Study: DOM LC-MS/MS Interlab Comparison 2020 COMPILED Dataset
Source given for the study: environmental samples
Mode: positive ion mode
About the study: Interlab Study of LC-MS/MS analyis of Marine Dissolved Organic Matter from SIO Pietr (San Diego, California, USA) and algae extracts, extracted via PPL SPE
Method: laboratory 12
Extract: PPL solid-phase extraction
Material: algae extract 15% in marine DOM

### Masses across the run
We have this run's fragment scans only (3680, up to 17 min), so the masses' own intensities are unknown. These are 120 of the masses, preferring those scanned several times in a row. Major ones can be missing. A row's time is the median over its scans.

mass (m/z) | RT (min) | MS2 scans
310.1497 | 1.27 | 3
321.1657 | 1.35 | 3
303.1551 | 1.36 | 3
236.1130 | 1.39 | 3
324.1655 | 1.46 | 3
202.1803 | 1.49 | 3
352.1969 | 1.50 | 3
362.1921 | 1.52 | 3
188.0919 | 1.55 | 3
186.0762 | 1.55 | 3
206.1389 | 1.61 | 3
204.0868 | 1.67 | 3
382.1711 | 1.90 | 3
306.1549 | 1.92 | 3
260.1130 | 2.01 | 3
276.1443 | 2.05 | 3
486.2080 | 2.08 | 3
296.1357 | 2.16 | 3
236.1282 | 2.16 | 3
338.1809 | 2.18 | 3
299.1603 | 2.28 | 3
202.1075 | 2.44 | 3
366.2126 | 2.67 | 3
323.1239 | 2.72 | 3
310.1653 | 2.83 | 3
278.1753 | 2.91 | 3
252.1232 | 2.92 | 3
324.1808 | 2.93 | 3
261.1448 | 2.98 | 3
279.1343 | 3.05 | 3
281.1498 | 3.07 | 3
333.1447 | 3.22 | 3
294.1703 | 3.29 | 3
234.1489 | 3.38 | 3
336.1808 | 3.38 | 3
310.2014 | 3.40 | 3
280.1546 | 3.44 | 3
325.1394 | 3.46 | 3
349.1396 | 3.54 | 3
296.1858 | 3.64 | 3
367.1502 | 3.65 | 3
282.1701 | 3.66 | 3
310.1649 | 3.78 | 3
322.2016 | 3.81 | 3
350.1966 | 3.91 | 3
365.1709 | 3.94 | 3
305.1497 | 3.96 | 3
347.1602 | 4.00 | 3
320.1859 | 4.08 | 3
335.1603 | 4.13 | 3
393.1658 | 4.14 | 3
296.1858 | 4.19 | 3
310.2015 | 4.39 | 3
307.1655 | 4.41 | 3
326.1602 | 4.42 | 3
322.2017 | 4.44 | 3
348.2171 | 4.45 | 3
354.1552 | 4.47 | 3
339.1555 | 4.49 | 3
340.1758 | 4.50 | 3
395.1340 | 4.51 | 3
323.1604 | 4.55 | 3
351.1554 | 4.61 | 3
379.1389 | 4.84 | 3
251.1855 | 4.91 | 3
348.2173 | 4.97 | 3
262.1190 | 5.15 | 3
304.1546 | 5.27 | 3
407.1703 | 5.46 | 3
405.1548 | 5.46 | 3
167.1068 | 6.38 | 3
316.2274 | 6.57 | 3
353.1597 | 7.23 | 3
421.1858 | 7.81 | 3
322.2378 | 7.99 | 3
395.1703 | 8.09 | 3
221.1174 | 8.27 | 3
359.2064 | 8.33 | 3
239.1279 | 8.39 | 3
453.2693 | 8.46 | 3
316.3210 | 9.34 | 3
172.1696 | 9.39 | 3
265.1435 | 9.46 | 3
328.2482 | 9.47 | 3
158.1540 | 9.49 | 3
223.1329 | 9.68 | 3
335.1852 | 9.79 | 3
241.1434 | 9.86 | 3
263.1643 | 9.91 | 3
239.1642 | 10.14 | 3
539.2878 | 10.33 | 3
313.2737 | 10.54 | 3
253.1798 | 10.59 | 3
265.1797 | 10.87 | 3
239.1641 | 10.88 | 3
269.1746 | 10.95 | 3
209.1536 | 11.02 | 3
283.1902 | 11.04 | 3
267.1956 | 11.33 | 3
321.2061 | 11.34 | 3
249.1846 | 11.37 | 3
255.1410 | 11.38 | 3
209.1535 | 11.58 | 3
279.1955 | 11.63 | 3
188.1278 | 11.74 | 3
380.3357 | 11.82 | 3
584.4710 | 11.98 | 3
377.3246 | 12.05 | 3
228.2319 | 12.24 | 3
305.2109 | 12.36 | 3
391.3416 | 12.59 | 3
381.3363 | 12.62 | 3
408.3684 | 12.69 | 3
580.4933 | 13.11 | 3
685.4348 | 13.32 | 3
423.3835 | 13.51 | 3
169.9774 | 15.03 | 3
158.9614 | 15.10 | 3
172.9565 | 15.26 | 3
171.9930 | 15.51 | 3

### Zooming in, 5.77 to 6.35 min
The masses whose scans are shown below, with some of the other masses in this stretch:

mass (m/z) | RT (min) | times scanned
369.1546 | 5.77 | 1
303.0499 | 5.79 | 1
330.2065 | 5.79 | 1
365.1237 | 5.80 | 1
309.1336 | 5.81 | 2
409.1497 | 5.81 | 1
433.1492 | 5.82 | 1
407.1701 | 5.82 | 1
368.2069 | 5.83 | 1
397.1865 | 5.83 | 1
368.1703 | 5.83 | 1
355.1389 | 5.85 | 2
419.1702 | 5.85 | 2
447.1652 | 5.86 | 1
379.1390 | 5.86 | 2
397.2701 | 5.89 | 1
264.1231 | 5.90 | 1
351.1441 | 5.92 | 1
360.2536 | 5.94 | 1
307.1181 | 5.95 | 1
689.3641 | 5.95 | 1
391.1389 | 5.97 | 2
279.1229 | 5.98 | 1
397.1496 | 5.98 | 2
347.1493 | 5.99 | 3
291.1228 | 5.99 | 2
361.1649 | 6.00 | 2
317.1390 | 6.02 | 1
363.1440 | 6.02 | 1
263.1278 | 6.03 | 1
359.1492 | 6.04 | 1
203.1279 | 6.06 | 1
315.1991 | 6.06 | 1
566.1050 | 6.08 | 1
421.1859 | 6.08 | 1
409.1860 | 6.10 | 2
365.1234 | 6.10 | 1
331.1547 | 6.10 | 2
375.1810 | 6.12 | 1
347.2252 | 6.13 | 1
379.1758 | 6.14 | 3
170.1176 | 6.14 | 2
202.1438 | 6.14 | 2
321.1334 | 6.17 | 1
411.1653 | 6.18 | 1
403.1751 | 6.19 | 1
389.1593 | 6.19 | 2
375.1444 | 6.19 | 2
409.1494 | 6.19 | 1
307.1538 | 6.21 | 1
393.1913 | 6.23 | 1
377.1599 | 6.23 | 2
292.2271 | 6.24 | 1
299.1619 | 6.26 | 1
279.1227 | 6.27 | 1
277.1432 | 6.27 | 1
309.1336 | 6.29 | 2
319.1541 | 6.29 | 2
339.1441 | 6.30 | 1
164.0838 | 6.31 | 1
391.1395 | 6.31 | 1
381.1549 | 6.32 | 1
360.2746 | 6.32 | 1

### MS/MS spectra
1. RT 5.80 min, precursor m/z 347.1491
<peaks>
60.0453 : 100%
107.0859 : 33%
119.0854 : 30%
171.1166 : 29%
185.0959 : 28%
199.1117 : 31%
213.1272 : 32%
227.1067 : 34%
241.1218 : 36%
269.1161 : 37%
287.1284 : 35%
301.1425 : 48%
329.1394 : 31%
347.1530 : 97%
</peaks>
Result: Precursor loses H2O to 329.1394, C2H4O2 to 287.1284, C6H10O5 to 185.0959, C6H8O6 to 171.1166. Low-mass fragments fit 119.0854 C9H11+, 107.0859 C8H11+. No confident formula. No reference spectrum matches.

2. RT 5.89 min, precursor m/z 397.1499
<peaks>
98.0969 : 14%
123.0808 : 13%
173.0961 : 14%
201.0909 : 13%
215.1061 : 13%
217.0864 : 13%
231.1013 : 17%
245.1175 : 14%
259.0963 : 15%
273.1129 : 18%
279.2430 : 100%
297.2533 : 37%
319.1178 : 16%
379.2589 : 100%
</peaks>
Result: Likely calcium adduct ion: CaC13H29N2O9+.

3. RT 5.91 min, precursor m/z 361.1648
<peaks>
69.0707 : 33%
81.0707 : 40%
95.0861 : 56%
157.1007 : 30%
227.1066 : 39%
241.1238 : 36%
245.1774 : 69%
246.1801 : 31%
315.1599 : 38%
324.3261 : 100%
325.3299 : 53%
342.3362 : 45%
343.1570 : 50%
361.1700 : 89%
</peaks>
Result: Likely formula C20H24O6 ([M+H]+, ion C20H25O6+).
Chance of each structure for C20H24O6 [M+H]+:
- Triptolide, CC(C)C12OC1C1OC13C1(C)CCC4=C(COC4=O)C1CC1OC13C2O (0.06)
- CC(C)C12OC1C13OC1CC1C4=C(CCC1(C)C31OC1C2O)C(=O)OC4 (0.05)
- none of these (0.89)
Peak assignments:
- 69.0707 = C5H9+
- 81.0707 = C6H9+
- 95.0861 = C7H11+
- 157.1007 = C12H13+
- 227.1066 = C15H15O2+
- 241.1238 = C16H17O2+
- 315.1599 = C19H23O4+

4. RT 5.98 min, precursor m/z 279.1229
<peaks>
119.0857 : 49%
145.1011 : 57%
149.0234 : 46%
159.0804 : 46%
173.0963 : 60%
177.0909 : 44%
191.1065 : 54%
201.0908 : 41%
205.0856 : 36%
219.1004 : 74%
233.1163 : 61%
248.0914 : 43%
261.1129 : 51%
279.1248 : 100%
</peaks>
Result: Ion formula C15H19O5+; adduct and structure open.
Peak assignments:
- 119.0857 = C9H11+
- 145.1011 = C11H13+
- 149.0234 = C8H5O3+
- 159.0804 = C11H11O+
- 173.0963 = C12H13O+
- 177.0909 = C11H13O2+
- 191.1065 = C12H15O2+
- 201.0908 = C13H13O2+
- 261.1129 = C15H17O4+
- 279.1248 = C15H19O5+ (precursor)

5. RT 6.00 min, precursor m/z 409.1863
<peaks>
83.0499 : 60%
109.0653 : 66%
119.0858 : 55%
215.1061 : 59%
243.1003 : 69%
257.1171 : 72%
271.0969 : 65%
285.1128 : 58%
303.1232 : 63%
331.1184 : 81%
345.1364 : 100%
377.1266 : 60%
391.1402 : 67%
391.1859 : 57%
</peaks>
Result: Likely formula C21H28O8 ([M+H]+, ion C21H29O8+).
Peak assignments:
- 83.0499 = C5H7O+
- 109.0653 = C7H9O+
- 119.0858 = C9H11+
- 257.1171 = C16H17O3+
- 303.1232 = C17H19O5+
- 331.1184 = C18H19O6+

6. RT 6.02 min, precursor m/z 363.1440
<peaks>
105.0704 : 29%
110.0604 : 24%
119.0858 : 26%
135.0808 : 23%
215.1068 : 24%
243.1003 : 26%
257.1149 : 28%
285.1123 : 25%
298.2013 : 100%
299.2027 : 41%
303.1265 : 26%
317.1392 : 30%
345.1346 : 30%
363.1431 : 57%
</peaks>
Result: Likely formula C19H22O7 ([M+H]+, ion C19H23O7+).
Chance of each structure for C19H22O7 [M+H]+:
- Nagilactone C, CC(C)c1oc(=O)cc2c1C(O)C1OC(=O)C3(C)C(O)C4OC4C2(C)C13 (0.14)
- none of these (0.86)
Peak assignments:
- 105.0704 = C8H9+
- 119.0858 = C9H11+
- 135.0808 = C9H11O+
- 215.1068 = C14H15O2+
- 285.1123 = C17H17O4+
- 317.1392 = C18H21O5+
- 345.1346 = C19H21O6+
- 363.1431 = C19H23O7+ (precursor)

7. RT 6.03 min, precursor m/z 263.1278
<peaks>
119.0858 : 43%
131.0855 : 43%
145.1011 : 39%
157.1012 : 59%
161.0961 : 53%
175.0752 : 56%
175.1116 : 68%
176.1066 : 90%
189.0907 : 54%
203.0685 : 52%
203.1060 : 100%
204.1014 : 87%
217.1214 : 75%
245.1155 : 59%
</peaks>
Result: Precursor loses C5H8O4 to 131.0855. Low-mass fragments fit 157.1012 C12H13+, 145.1011 C11H13+, 131.0855 C10H11+, 119.0858 C9H11+. No confident formula. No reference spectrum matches.

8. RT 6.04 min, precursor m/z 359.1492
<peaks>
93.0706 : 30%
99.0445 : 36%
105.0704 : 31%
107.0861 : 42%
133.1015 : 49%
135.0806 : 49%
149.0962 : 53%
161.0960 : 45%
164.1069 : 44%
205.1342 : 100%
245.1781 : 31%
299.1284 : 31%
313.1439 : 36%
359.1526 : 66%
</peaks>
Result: Precursor loses CH2O2 to 313.1439, C2H4O2 to 299.1284. Low-mass fragments fit 149.0962 C10H13O+, 135.0806 C9H11O+, 107.0861 C8H11+, 105.0704 C8H9+, 99.0445 C5H7O2+, 93.0706 C7H9+. No confident formula. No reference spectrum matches.

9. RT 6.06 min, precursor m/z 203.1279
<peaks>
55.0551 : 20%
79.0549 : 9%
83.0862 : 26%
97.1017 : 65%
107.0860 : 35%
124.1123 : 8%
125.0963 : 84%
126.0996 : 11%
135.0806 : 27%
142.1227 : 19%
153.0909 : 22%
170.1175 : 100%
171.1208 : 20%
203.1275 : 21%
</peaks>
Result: Ion formula C10H19O4+; adduct and structure open.
Peak assignments:
- 55.0551 = C4H7+
- 79.0549 = C6H7+
- 83.0862 = C6H11+
- 97.1017 = C7H13+
- 107.0860 = C8H11+
- 125.0963 = C8H13O+
- 135.0806 = C9H11O+
- 153.0909 = C9H13O2+
- 203.1275 = C10H19O4+ (precursor)

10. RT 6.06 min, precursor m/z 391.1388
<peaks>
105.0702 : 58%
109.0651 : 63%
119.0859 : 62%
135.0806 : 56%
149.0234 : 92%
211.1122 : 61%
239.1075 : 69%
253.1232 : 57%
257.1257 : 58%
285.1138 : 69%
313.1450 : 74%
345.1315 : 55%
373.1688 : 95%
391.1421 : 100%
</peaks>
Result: Best ion formula, uncertain: C20H23O8+.
Peak assignments:
- 105.0702 = C8H9+
- 109.0651 = C7H9O+
- 119.0859 = C9H11+
- 135.0806 = C9H11O+
- 149.0234 = C8H5O3+
- 211.1122 = C15H15O+
- 239.1075 = C16H15O2+
- 253.1232 = C17H17O2+
- 285.1138 = C17H17O4+
- 313.1450 = C19H21O4+
- 391.1421 = C20H23O8+ (precursor)

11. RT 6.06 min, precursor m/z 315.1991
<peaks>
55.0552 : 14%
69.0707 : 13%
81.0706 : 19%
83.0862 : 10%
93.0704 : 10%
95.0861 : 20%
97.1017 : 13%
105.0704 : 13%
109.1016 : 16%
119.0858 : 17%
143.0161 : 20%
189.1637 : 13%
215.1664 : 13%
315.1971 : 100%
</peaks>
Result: Low-mass fragments fit 109.1016 C8H13+, 105.0704 C8H9+, 97.1017 C7H13+, 95.0861 C7H11+, 93.0704 C7H9+, 83.0862 C6H11+, 81.0706 C6H9+, 69.0707 C5H9+. No confident formula. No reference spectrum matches.

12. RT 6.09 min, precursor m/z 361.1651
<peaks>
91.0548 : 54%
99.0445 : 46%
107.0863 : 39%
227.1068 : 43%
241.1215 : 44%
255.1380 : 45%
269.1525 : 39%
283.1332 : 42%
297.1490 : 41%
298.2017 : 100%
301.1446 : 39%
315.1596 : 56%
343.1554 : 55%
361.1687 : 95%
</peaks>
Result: Ion formula C20H25O6+; adduct and structure open.
Peak assignments:
- 91.0548 = C7H7+
- 99.0445 = C5H7O2+
- 107.0863 = C8H11+
- 227.1068 = C15H15O2+
- 255.1380 = C17H19O2+
- 283.1332 = C18H19O3+
- 297.1490 = C19H21O3+
- 301.1446 = C18H21O4+
- 315.1596 = C19H23O4+
- 343.1554 = C20H23O5+
- 361.1687 = C20H25O6+ (precursor)

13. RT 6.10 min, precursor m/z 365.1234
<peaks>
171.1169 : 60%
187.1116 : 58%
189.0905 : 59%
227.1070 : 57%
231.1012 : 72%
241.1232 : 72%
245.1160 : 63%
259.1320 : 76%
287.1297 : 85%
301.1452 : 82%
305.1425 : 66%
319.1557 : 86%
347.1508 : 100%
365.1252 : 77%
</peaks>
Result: Likely calcium adduct ion: CaC13H24N3O5Na+.

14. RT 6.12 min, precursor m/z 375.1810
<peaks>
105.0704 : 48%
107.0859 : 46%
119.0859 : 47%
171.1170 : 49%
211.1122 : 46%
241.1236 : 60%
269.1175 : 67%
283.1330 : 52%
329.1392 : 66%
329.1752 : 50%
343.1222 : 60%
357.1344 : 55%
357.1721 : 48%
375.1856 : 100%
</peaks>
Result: Ion formula C21H27O6+; adduct and structure open.
Peak assignments:
- 105.0704 = C8H9+
- 107.0859 = C8H11+
- 119.0859 = C9H11+
- 171.1170 = C13H15+
- 211.1122 = C15H15O+
- 241.1236 = C16H17O2+
- 269.1175 = C17H17O3+
- 283.1330 = C18H19O3+
- 329.1392 = C19H21O5+
- 329.1752 = C20H25O4+
- 357.1721 = C21H25O5+
- 375.1856 = C21H27O6+ (precursor)

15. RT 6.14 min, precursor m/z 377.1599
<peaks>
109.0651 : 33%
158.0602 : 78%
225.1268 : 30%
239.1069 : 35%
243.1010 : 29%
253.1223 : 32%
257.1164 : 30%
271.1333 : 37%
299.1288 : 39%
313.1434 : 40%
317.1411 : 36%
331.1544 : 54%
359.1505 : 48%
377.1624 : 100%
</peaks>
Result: Likely formula C20H24O7 ([M+H]+, ion C20H25O7+).
Peak assignments:
- 109.0651 = C7H9O+
- 239.1069 = C16H15O2+
- 253.1223 = C17H17O2+
- 271.1333 = C17H19O3+
- 299.1288 = C18H19O4+
- 313.1434 = C19H21O4+
- 331.1544 = C19H23O5+
- 359.1505 = C20H23O6+
- 377.1624 = C20H25O7+ (precursor)

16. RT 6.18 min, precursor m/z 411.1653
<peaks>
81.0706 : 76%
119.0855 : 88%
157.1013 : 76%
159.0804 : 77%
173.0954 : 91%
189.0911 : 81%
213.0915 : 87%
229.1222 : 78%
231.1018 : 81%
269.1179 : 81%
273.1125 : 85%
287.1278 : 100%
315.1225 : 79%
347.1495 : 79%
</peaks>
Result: Likely formula C20H26O9 ([M+H]+, ion C20H27O9+).
Peak assignments:
- 81.0706 = C6H9+
- 119.0855 = C9H11+
- 157.1013 = C12H13+
- 159.0804 = C11H11O+
- 189.0911 = C12H13O2+
- 213.0915 = C14H13O2+
- 229.1222 = C15H17O2+
- 231.1018 = C14H15O3+
- 269.1179 = C17H17O3+
- 273.1125 = C16H17O4+
- 287.1278 = C17H19O4+
- 315.1225 = C18H19O5+
- 347.1495 = C19H23O6+

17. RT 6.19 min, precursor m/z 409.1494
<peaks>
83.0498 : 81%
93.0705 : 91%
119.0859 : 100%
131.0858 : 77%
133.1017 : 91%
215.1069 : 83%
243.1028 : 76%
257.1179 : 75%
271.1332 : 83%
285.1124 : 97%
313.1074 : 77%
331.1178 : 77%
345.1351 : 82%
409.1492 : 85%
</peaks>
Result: Likely formula C20H24O9 ([M+H]+, ion C20H25O9+).
Peak assignments:
- 83.0498 = C5H7O+
- 93.0705 = C7H9+
- 119.0859 = C9H11+
- 131.0858 = C10H11+
- 215.1069 = C14H15O2+
- 243.1028 = C15H15O3+
- 257.1179 = C16H17O3+
- 271.1332 = C17H19O3+
- 285.1124 = C17H17O4+
- 313.1074 = C18H17O5+
- 331.1178 = C18H19O6+
- 345.1351 = C19H21O6+
- 409.1492 = C20H25O9+ (precursor)

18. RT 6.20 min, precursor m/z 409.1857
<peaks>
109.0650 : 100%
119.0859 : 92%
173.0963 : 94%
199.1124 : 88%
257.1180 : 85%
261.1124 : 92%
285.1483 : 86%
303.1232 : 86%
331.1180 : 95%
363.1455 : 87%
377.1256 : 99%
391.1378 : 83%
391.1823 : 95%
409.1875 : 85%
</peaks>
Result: Likely formula C21H28O8 ([M+H]+, ion C21H29O8+).
Peak assignments:
- 109.0650 = C7H9O+
- 119.0859 = C9H11+
- 173.0963 = C12H13O+
- 199.1124 = C14H15O+
- 257.1180 = C16H17O3+
- 261.1124 = C15H17O4+
- 285.1483 = C18H21O3+
- 303.1232 = C17H19O5+
- 331.1180 = C18H19O6+
- 363.1455 = C19H23O7+
- 409.1875 = C21H29O8+ (precursor)

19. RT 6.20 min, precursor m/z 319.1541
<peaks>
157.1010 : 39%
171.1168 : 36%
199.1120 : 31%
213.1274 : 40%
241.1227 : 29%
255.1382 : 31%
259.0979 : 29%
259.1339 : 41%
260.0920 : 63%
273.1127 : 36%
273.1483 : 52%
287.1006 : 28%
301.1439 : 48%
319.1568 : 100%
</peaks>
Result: Likely formula C18H22O5 ([M+H]+, ion C18H23O5+).
Peak assignments:
- 157.1010 = C12H13+
- 171.1168 = C13H15+
- 199.1120 = C14H15O+
- 213.1274 = C15H17O+
- 241.1227 = C16H17O2+
- 255.1382 = C17H19O2+
- 259.0979 = C15H15O4+
- 259.1339 = C16H19O3+
- 273.1127 = C16H17O4+
- 301.1439 = C18H21O4+
- 319.1568 = C18H23O5+ (precursor)

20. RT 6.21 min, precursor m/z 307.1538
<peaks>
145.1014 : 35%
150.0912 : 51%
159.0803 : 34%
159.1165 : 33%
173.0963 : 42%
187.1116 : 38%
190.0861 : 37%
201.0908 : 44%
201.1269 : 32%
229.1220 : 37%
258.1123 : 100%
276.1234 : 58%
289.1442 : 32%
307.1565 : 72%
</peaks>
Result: Likely formula C17H22O5 ([M+H]+, ion C17H23O5+).
Peak assignments:
- 145.1014 = C11H13+
- 159.0803 = C11H11O+
- 159.1165 = C12H15+
- 173.0963 = C12H13O+
- 187.1116 = C13H15O+
- 201.0908 = C13H13O2+
- 289.1442 = C17H21O4+
- 307.1565 = C17H23O5+ (precursor)

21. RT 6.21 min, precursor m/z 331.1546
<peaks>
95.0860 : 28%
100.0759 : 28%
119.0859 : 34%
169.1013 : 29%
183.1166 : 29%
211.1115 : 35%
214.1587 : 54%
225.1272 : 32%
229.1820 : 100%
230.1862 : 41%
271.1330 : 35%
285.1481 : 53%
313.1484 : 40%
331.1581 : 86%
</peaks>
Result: Likely formula C19H22O5 ([M+H]+, ion C19H23O5+).
Peak assignments:
- 95.0860 = C7H11+
- 119.0859 = C9H11+
- 169.1013 = C13H13+
- 183.1166 = C14H15+
- 211.1115 = C15H15O+
- 225.1272 = C16H17O+
- 271.1330 = C17H19O3+
- 331.1581 = C19H23O5+ (precursor)

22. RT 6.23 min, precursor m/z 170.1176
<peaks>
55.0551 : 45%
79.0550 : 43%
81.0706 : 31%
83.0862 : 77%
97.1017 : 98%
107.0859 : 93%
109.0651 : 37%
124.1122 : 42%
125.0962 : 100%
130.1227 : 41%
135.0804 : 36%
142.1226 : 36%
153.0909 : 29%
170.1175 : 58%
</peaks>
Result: Ion formula C9H16NO2+; adduct and structure open. May be an in-source fragment.
Peak assignments:
- 55.0551 = C4H7+
- 79.0550 = C6H7+
- 81.0706 = C6H9+
- 83.0862 = C6H11+
- 97.1017 = C7H13+
- 107.0859 = C8H11+
- 109.0651 = C7H9O+
- 124.1122 = C8H14N+
- 125.0962 = C8H13O+
- 135.0804 = C9H11O+
- 142.1226 = C8H16NO+
- 153.0909 = C9H13O2+
- 170.1175 = C9H16NO2+ (precursor)

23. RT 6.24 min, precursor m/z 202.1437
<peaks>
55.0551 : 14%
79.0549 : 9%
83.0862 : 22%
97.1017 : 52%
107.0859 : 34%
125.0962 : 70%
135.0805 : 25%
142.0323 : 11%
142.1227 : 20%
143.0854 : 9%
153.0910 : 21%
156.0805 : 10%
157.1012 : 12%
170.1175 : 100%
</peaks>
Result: Likely formula C10H19NO3 ([M+H]+, ion C10H20NO3+). Class: Fatty Acyls.
Chance of each structure for C10H19NO3 [M+H]+:
- methyl 9-amino-9-oxononanoate, COC(=O)CCCCCCCC(N)=O (0.42)
- 10-amino-10-oxodecanoic acid, NC(=O)CCCCCCCCC(=O)O (0.03)
- 8-amino-3,6-dimethyl-8-oxooctanoic acid, CC(CCC(C)CC(=O)O)CC(N)=O (0.03)
- none of these (0.52)
Peak assignments:
- 55.0551 = C4H7+
- 79.0549 = C6H7+
- 83.0862 = C6H11+
- 97.1017 = C7H13+
- 107.0859 = C8H11+
- 125.0962 = C8H13O+
- 135.0805 = C9H11O+
- 142.1227 = C8H16NO+
- 153.0910 = C9H13O2+
- 170.1175 = C9H16NO2+

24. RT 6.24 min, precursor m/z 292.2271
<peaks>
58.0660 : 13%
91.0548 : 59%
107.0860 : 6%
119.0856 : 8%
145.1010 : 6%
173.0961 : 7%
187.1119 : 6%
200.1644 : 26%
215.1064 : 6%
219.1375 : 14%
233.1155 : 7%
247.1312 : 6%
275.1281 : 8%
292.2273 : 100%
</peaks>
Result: Likely formula C18H30NO2 ([M]+, ion C18H30NO2+).
Chance of each structure for C18H30NO2 [M]+:
- C[N+](C)(CCCCCCCCC(=O)O)Cc1ccccc1 (in silico) (0.17)
- none of these (0.83)
Peak assignments:
- 58.0660 = C3H8N+
- 91.0548 = C7H7+
- 107.0860 = C8H11+
- 119.0856 = C9H11+
- 145.1010 = C11H13+
- 200.1644 = C11H22NO2+
- 292.2273 = C18H30NO2+ (precursor)

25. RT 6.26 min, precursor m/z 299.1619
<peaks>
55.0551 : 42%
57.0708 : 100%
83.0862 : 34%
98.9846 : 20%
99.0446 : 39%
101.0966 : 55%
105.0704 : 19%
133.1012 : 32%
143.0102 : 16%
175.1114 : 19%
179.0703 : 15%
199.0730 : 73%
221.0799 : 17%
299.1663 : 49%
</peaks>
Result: [M+H]+ of C12H27O6P; probably Bis(2-butoxyethyl) hydrogen phosphate, CCCCOCCOP(=O)(O)OCCOCCCC or a near isomer. Class: Organic phosphoric acids and derivatives.
Chance of each structure for C12H27O6P [M+H]+:
- Bis(2-butoxyethyl) hydrogen phosphate, CCCCOCCOP(=O)(O)OCCOCCCC (0.43)
- none of these (0.57)
Peak assignments:
- 55.0551 = C4H7+
- 57.0708 = C4H9+
- 83.0862 = C6H11+
- 98.9846 = H4O4P+
- 99.0446 = C5H7O2+
- 101.0966 = C6H13O+
- 105.0704 = C8H9+
- 143.0102 = C2H8O5P+
- 199.0730 = C6H16O5P+
- 299.1663 = C12H28O6P+ (precursor)

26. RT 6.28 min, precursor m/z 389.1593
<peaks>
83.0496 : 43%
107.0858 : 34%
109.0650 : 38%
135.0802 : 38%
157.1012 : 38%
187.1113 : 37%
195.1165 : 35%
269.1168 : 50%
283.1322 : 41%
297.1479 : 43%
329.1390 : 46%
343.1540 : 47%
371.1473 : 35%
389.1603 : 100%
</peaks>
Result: Ion formula C21H25O7+; adduct and structure open.
Peak assignments:
- 83.0496 = C5H7O+
- 107.0858 = C8H11+
- 109.0650 = C7H9O+
- 135.0802 = C9H11O+
- 157.1012 = C12H13+
- 187.1113 = C13H15O+
- 195.1165 = C15H15+
- 329.1390 = C19H21O5+
- 343.1540 = C20H23O5+
- 389.1603 = C21H25O7+ (precursor)

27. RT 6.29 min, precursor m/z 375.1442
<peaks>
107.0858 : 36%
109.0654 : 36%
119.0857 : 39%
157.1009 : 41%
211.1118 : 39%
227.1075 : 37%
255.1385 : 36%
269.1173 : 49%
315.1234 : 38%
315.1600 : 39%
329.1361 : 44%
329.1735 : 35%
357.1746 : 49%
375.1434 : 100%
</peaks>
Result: Likely formula C20H22O7 ([M+H]+, ion C20H23O7+).
Peak assignments:
- 107.0858 = C8H11+
- 109.0654 = C7H9O+
- 119.0857 = C9H11+
- 157.1009 = C12H13+
- 211.1118 = C15H15O+
- 227.1075 = C15H15O2+
- 255.1385 = C17H19O2+
- 269.1173 = C17H17O3+
- 315.1234 = C18H19O5+
- 375.1434 = C20H23O7+ (precursor)

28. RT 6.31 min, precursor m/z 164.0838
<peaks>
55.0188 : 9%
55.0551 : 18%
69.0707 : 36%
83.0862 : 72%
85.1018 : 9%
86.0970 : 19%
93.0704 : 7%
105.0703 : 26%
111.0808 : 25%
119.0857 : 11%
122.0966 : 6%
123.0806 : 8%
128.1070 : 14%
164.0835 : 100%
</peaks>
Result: Precursor loses HCl to 128.1070. Low-mass fragments fit 128.1070 C7H14NO+, 119.0857 C9H11+, 111.0808 C7H11O+, 105.0703 C8H9+, 93.0704 C7H9+, 86.0970 C5H12N+, 85.1018 C6H13+, 83.0862 C6H11+, 69.0707 C5H9+. Commonly read as 86.0970 (leucine or isoleucine immonium), though other structures fit. No confident formula. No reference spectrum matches.

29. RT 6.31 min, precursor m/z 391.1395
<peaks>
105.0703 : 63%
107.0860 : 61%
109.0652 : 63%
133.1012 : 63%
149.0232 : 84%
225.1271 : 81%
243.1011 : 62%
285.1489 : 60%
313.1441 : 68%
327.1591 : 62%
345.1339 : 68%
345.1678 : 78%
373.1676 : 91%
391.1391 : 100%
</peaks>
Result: Best ion formula, uncertain: C20H23O8+.
Peak assignments:
- 105.0703 = C8H9+
- 107.0860 = C8H11+
- 109.0652 = C7H9O+
- 149.0232 = C8H5O3+
- 285.1489 = C18H21O3+
- 313.1441 = C19H21O4+
- 345.1339 = C19H21O6+
- 391.1391 = C20H23O8+ (precursor)

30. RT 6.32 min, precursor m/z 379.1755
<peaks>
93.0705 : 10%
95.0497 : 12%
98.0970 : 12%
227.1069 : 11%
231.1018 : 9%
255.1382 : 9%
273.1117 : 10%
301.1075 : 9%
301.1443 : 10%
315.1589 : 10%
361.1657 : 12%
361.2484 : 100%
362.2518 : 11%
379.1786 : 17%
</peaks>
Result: Likely formula C20H26O7 ([M+H]+, ion C20H27O7+).

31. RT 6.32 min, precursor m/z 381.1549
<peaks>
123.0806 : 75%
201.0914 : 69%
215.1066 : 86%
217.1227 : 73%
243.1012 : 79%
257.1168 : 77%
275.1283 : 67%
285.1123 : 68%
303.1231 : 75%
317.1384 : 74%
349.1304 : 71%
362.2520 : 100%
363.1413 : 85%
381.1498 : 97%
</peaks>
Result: Best ion formula, uncertain: C19H25O8+.
Peak assignments:
- 201.0914 = C13H13O2+
- 215.1066 = C14H15O2+
- 217.1227 = C14H17O2+
- 275.1283 = C16H19O4+
- 285.1123 = C17H17O4+
- 303.1231 = C17H19O5+
- 317.1384 = C18H21O5+
- 349.1304 = C18H21O7+

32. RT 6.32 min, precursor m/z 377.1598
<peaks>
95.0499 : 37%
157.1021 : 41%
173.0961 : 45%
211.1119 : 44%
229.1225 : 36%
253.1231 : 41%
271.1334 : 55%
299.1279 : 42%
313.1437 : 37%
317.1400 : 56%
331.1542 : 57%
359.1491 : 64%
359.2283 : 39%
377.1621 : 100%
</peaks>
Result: Likely formula C20H24O7 ([M+H]+, ion C20H25O7+).
Peak assignments:
- 95.0499 = C6H7O+
- 157.1021 = C12H13+
- 173.0961 = C12H13O+
- 211.1119 = C15H15O+
- 229.1225 = C15H17O2+
- 253.1231 = C17H17O2+
- 271.1334 = C17H19O3+
- 299.1279 = C18H19O4+
- 313.1437 = C19H21O4+
- 317.1400 = C18H21O5+
- 331.1542 = C19H23O5+
- 359.1491 = C20H23O6+
- 377.1621 = C20H25O7+ (precursor)

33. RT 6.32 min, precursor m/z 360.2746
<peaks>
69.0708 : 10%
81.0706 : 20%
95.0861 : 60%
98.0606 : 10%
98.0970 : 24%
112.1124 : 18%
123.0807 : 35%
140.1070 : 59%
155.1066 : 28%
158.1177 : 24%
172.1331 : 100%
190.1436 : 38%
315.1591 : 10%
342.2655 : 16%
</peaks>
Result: Likely formula C19H37NO5 ([M+H]+, ion C19H38NO5+).
Peak assignments:
- 69.0708 = C5H9+
- 81.0706 = C6H9+
- 95.0861 = C7H11+
- 98.0606 = C5H8NO+
- 98.0970 = C6H12N+
- 112.1124 = C7H14N+
- 140.1070 = C8H14NO+
- 155.1066 = C9H15O2+
- 158.1177 = C8H16NO2+
- 172.1331 = C9H18NO2+
- 190.1436 = C9H20NO3+
- 342.2655 = C19H36NO4+

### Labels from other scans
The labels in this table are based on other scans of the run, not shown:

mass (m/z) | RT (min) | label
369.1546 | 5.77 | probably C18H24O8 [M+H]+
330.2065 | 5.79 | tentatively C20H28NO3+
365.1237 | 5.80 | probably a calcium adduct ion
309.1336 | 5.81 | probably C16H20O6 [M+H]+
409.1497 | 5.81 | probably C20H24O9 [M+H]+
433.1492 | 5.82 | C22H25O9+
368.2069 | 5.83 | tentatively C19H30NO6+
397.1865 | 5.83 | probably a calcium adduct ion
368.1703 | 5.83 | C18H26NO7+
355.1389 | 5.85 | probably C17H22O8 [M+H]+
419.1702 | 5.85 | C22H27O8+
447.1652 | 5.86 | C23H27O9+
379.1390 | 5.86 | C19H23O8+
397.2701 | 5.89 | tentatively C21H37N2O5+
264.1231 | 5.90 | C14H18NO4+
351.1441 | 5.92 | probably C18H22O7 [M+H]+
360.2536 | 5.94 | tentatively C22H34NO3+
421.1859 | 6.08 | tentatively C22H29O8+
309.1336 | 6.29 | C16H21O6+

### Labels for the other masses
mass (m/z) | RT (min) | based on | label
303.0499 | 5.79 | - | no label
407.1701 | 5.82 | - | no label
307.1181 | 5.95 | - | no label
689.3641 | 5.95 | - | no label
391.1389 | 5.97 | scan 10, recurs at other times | tentatively C20H23O8+ (perhaps background, or a peak's tail)
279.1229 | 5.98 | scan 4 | C15H19O5+
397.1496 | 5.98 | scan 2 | probably a calcium adduct ion
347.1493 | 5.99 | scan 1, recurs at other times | no label (perhaps background, or a peak's tail)
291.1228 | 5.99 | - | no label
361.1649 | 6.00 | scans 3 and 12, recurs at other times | probably C20H24O6 [M+H]+ (perhaps background, or a peak's tail)
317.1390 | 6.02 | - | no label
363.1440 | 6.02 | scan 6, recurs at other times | probably C19H22O7 [M+H]+ (perhaps background, or a peak's tail)
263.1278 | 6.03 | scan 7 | no label
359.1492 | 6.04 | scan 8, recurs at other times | no label (perhaps background, or a peak's tail)
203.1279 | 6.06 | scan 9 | C10H19O4+
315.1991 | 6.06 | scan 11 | no label
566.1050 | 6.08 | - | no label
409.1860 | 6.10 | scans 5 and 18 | probably C21H28O8 [M+H]+
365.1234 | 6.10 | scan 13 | probably a calcium adduct ion
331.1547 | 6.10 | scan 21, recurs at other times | probably C19H22O5 [M+H]+ (perhaps background, or a peak's tail)
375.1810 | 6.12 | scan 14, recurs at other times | C21H27O6+ (perhaps background, or a peak's tail)
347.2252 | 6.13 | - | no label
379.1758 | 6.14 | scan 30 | probably C20H26O7 [M+H]+
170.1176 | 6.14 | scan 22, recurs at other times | C9H16NO2+ (perhaps background, or a peak's tail)
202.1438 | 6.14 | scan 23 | probably C10H19NO3 [M+H]+
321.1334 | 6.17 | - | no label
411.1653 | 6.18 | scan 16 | probably C20H26O9 [M+H]+
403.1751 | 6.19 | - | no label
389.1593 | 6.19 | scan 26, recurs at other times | C21H25O7+ (perhaps background, or a peak's tail)
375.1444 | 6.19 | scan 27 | probably C20H22O7 [M+H]+
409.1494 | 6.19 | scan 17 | probably C20H24O9 [M+H]+
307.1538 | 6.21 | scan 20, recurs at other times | probably C17H22O5 [M+H]+ (perhaps background, or a peak's tail)
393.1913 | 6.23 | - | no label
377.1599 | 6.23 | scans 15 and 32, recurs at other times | probably C20H24O7 [M+H]+ (perhaps background, or a peak's tail)
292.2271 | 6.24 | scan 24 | probably C18H30NO2 [M]+
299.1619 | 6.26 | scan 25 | likely Bis(2-butoxyethyl) hydrogen phosphate or an isomer, C12H27O6P [M+H]+, usually a lab contaminant
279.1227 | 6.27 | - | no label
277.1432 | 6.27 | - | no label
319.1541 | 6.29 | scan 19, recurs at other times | probably C18H22O5 [M+H]+ (perhaps background, or a peak's tail)
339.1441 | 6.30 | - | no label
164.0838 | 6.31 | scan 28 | no label
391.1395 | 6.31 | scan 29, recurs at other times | tentatively C20H23O8+ (perhaps background, or a peak's tail)
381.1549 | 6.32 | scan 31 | tentatively C19H25O8+
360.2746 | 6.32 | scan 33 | probably C19H37NO5 [M+H]+